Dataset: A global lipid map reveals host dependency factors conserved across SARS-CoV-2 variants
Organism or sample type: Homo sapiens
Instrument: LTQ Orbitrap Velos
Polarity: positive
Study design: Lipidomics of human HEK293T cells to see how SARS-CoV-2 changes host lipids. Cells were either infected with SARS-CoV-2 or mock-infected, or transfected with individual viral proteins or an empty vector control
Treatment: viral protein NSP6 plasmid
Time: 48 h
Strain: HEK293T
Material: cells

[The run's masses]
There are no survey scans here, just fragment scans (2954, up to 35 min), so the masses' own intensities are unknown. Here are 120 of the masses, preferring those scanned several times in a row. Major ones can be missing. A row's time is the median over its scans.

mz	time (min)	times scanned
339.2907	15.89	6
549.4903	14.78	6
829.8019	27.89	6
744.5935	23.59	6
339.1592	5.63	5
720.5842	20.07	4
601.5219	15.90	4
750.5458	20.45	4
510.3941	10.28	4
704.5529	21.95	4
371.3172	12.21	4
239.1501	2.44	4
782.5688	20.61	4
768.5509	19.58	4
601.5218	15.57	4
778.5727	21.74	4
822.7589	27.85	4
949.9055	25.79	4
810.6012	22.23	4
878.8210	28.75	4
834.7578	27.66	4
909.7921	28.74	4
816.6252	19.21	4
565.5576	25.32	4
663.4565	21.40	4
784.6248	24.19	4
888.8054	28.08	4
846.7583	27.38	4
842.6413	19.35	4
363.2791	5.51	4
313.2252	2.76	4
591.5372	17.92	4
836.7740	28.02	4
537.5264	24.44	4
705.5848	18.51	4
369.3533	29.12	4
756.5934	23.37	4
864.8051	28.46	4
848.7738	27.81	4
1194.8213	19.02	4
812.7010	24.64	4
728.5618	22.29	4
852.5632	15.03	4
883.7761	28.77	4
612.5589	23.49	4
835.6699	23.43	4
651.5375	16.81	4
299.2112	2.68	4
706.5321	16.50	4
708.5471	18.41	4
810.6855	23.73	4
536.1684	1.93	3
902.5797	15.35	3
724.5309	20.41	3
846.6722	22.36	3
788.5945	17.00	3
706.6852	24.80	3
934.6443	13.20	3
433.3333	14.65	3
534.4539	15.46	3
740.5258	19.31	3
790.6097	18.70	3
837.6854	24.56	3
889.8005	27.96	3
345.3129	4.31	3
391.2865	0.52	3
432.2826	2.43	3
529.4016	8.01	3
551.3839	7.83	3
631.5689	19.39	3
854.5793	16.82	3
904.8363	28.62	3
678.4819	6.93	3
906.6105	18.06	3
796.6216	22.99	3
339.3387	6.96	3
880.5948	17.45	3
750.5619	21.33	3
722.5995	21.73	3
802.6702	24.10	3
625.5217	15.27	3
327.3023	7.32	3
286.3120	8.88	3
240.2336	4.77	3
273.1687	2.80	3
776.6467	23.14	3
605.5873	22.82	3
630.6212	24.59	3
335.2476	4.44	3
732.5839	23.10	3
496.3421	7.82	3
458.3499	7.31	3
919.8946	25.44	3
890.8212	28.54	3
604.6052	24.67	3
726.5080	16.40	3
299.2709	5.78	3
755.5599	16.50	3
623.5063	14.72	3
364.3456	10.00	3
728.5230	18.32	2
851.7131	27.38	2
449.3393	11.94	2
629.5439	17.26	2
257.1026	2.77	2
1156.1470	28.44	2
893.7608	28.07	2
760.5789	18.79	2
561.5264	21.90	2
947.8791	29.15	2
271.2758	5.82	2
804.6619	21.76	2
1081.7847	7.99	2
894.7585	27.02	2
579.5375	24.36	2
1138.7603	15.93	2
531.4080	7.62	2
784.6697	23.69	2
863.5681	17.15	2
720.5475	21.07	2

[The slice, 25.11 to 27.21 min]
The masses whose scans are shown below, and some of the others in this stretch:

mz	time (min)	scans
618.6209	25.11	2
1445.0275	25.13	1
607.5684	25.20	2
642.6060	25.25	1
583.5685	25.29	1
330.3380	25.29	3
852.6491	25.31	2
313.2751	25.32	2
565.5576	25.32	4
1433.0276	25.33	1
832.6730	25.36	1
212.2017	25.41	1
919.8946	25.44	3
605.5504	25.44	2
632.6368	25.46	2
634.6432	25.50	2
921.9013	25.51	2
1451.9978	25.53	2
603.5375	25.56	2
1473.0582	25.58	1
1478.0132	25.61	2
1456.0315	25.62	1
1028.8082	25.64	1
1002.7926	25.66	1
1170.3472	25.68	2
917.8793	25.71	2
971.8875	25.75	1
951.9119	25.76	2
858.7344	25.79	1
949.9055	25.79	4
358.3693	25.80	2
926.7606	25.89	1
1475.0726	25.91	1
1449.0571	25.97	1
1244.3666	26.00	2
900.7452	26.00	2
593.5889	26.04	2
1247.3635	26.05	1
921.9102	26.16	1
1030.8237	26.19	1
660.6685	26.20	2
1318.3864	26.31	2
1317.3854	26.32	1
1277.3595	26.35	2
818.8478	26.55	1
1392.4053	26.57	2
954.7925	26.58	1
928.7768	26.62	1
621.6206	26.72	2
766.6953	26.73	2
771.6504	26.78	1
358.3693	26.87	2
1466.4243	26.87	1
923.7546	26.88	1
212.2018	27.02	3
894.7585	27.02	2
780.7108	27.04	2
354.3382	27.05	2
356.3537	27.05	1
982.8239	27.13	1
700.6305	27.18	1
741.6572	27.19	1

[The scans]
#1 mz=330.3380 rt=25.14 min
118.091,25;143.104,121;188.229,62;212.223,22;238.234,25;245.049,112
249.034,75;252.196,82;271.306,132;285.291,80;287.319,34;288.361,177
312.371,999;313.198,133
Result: Best ion formula, uncertain: C20H44NO2+. Some main peaks are unassigned, so the spectrum may be mixed.

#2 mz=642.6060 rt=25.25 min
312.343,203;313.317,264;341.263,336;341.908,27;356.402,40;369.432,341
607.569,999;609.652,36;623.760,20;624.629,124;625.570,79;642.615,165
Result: Ion C39H80NO5+, likely [M+NH4]+ of C39H76O5; structure open.

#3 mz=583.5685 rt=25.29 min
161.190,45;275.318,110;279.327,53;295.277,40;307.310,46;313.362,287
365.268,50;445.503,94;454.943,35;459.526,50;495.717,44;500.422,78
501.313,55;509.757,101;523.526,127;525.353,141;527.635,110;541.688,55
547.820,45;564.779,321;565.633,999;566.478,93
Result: The ion is C37H75O4+. A better scan would help confirm this. Some main peaks are unassigned, so the spectrum may be mixed.

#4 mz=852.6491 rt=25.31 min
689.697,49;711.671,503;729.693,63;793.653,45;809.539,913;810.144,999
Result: The ion is C47H92NNaO8P+. A better scan would help confirm this. Some main peaks are unassigned, so the spectrum may be mixed.

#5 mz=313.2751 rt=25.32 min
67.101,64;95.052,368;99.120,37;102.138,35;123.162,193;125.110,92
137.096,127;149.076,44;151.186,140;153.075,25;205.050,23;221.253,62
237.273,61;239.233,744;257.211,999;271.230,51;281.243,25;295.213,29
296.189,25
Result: Best ion formula, uncertain: C19H37O3+. Some main peaks are unassigned, so the spectrum may be mixed.

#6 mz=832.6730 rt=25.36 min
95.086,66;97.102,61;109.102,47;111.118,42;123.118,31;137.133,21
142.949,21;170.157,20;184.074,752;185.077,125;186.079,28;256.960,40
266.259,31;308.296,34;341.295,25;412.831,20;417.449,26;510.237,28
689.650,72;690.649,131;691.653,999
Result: Neutral losses: C2H8NO4P to 691.653. Small ions: 97.102 C7H13+, 95.086 C7H11+. No formula scored well. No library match.

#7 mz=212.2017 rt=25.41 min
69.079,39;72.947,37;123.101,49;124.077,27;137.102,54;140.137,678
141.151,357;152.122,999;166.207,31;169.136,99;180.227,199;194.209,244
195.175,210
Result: Ion C13H26NO+, likely [M+H]+ of C13H25NO; structure open. Some main peaks are unassigned, so the spectrum may be mixed.

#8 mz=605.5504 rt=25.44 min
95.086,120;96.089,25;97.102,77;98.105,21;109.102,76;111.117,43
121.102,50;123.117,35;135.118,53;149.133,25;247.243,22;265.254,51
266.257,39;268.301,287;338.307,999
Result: Best ion formula, uncertain: C37H74NaO4+. Another ion of the same compound would help confirm this.

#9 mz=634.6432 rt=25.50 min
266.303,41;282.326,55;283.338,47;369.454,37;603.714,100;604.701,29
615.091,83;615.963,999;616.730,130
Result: Best ion formula, uncertain: C42H82NO2+. The selected precursor is its M+2 isotope peak.

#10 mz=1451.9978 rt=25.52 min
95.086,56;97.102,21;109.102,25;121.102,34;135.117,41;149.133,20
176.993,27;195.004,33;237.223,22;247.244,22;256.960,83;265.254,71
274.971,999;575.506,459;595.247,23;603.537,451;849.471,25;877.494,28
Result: Ion C79H146NaO17P2+, likely [M+Na]+ of C79H146O17P2; structure open.
Peaks:
  95.086 C7H11+
  135.117 C10H15+
  256.960 C3H8NaO8P2+
  265.254 C18H33O+
  274.971 C3H10NaO9P2+

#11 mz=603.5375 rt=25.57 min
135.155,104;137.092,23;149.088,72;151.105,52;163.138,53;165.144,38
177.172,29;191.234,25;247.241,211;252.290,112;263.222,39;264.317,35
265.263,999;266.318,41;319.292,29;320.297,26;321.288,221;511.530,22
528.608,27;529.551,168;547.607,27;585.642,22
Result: Best ion formula, uncertain: C39H71O4+. Some main peaks are unassigned, so the spectrum may be mixed.

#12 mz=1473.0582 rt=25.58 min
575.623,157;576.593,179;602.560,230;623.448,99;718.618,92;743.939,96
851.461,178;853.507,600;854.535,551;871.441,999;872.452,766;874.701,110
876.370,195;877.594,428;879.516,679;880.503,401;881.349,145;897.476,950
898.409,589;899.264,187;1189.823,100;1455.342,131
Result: Best ion formula, uncertain: C81H152NO17P2+. A better scan would help confirm this. Some main peaks are unassigned, so the spectrum may be mixed.

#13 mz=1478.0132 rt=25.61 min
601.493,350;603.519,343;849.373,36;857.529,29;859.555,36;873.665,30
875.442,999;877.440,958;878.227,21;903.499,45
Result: Best ion formula, uncertain: C81H148NaO17P2+. A better scan would help confirm this. Some main peaks are unassigned, so the spectrum may be mixed.

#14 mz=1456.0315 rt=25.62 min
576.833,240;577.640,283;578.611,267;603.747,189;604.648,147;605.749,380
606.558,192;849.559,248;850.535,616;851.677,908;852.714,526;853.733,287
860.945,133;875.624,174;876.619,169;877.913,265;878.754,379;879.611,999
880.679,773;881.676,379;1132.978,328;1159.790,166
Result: Best ion formula, uncertain: C81H149O17P2+. Another ion of the same compound would help confirm this. Some main peaks are unassigned, so the spectrum may be mixed.

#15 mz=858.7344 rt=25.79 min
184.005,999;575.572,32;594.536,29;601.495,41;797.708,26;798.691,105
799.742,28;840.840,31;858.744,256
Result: Best ion formula, uncertain: C50H101NO7P+. A better scan would help confirm this. Some main peaks are unassigned, so the spectrum may be mixed.

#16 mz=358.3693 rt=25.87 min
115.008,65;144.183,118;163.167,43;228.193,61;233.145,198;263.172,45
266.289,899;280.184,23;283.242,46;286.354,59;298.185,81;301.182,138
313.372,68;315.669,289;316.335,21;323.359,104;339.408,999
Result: The ion is C22H48NO2+. A better scan would help confirm this.

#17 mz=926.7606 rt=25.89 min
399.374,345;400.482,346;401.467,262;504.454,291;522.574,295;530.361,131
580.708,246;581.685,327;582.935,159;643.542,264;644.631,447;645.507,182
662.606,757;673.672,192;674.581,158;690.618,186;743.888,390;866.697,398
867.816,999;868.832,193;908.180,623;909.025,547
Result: Best ion formula, uncertain: C54H105NO8P+. Another ion of the same compound would help confirm this.

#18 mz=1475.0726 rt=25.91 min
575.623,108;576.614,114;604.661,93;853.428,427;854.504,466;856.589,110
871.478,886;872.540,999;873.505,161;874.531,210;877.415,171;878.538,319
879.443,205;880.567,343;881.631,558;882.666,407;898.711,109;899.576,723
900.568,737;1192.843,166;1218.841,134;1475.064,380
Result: Best ion formula, uncertain: C81H154NO17P2+. A better scan would help confirm this. Some main peaks are unassigned, so the spectrum may be mixed.

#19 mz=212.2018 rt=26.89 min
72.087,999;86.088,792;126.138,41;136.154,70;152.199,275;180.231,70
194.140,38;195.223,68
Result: Best ion formula, uncertain: C13H26NO+. Some main peaks are unassigned, so the spectrum may be mixed.

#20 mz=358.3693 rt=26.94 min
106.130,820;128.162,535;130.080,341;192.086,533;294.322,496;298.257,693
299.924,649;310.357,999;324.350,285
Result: Best ion formula, uncertain: C22H48NO2+.

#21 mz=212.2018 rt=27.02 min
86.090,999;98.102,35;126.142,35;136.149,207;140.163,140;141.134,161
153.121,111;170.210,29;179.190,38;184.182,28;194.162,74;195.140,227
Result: Best ion formula, uncertain: C13H26NO+. A better scan would help confirm this. Some main peaks are unassigned, so the spectrum may be mixed.

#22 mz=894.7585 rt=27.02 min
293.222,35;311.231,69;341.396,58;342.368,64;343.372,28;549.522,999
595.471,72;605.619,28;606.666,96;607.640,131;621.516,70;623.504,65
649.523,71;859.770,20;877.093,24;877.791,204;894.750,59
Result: Best ion formula, uncertain: C57H100NO6+.

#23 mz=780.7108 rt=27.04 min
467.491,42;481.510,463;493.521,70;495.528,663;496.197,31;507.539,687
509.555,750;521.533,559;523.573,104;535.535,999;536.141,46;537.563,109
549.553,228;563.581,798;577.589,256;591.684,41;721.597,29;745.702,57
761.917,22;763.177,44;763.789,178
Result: Best ion formula, uncertain: C48H94NO6+.

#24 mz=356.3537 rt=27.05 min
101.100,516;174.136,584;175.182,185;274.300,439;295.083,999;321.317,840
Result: The ion is C22H46NO2+.

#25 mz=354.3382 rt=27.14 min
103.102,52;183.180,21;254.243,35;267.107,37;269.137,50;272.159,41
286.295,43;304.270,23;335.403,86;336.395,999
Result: Best ion formula, uncertain: C22H44NO2+. A better scan would help confirm this. Some main peaks are unassigned, so the spectrum may be mixed.

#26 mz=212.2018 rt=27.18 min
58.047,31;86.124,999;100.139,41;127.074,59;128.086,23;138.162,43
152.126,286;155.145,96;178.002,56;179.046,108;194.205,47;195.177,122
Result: Best ion formula, uncertain: C13H26NO+. A better scan would help confirm this. Some main peaks are unassigned, so the spectrum may be mixed.

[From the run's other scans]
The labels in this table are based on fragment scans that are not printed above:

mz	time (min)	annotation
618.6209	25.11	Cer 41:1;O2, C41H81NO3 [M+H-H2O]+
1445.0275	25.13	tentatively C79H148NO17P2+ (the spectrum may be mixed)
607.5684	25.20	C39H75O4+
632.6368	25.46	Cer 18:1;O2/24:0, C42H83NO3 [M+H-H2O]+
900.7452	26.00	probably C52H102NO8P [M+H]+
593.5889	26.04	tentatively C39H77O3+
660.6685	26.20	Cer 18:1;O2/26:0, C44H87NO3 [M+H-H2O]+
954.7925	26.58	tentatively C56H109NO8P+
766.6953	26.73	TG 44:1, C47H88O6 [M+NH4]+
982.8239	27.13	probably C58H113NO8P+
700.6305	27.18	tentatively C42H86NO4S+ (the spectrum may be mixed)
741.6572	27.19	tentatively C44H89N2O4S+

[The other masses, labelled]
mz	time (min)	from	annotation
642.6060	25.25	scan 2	probably C39H76O5 [M+NH4]+
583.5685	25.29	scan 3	probably C37H75O4+ (the spectrum may be mixed)
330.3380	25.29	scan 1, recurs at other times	tentatively C20H44NO2+ (the spectrum may be mixed) (perhaps background, or a peak's tail)
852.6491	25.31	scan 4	probably C47H92NNaO8P+ (the spectrum may be mixed)
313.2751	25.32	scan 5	tentatively C19H37O3+ (the spectrum may be mixed)
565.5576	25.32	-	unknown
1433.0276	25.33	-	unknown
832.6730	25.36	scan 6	unknown
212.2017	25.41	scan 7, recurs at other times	probably C13H25NO [M+H]+ (the spectrum may be mixed) (perhaps background, or a peak's tail)
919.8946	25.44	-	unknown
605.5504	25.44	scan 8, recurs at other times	tentatively C37H74NaO4+ (perhaps background, or a peak's tail)
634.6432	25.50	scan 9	perhaps an isotope peak of C42H82NO2+
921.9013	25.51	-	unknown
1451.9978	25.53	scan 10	probably C79H146O17P2 [M+Na]+
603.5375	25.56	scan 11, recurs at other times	tentatively C39H71O4+ (the spectrum may be mixed) (perhaps background, or a peak's tail)
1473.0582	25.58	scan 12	tentatively C81H152NO17P2+ (the spectrum may be mixed)
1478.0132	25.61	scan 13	tentatively C81H148NaO17P2+ (the spectrum may be mixed)
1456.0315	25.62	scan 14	tentatively C81H149O17P2+ (the spectrum may be mixed)
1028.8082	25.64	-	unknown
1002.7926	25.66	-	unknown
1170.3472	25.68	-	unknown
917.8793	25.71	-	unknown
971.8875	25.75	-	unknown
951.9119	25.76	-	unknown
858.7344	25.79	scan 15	tentatively C50H101NO7P+ (the spectrum may be mixed)
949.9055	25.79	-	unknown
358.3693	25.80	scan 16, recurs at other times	probably C22H48NO2+ (perhaps background, or a peak's tail)
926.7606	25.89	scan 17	tentatively C54H105NO8P+
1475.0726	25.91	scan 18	tentatively C81H154NO17P2+ (the spectrum may be mixed)
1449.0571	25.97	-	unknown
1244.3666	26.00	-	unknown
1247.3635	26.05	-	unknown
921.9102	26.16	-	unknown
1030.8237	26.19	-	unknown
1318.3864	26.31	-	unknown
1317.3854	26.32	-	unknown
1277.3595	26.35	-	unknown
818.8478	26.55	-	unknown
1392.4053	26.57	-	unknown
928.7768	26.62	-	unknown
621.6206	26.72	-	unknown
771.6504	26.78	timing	probably [M+Na]+ of the molecule that gives 766.6953 (TG 44:1)
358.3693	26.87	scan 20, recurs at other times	tentatively C22H48NO2+ (perhaps background, or a peak's tail)
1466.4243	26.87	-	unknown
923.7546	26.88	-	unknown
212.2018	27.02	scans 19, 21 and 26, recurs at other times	tentatively C13H26NO+ (the spectrum may be mixed) (perhaps background, or a peak's tail)
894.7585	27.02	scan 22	tentatively C57H100NO6+
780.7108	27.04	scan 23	tentatively C48H94NO6+
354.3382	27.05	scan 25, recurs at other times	tentatively C22H44NO2+ (the spectrum may be mixed) (perhaps background, or a peak's tail)
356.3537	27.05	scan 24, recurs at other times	probably C22H46NO2+ (perhaps background, or a peak's tail)

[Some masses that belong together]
- At 26.73 min, 2 masses probably come from one molecule, TG 44:1 (C47H88O6): 766.6953 [M+NH4]+ and 771.6504 [M+Na]+.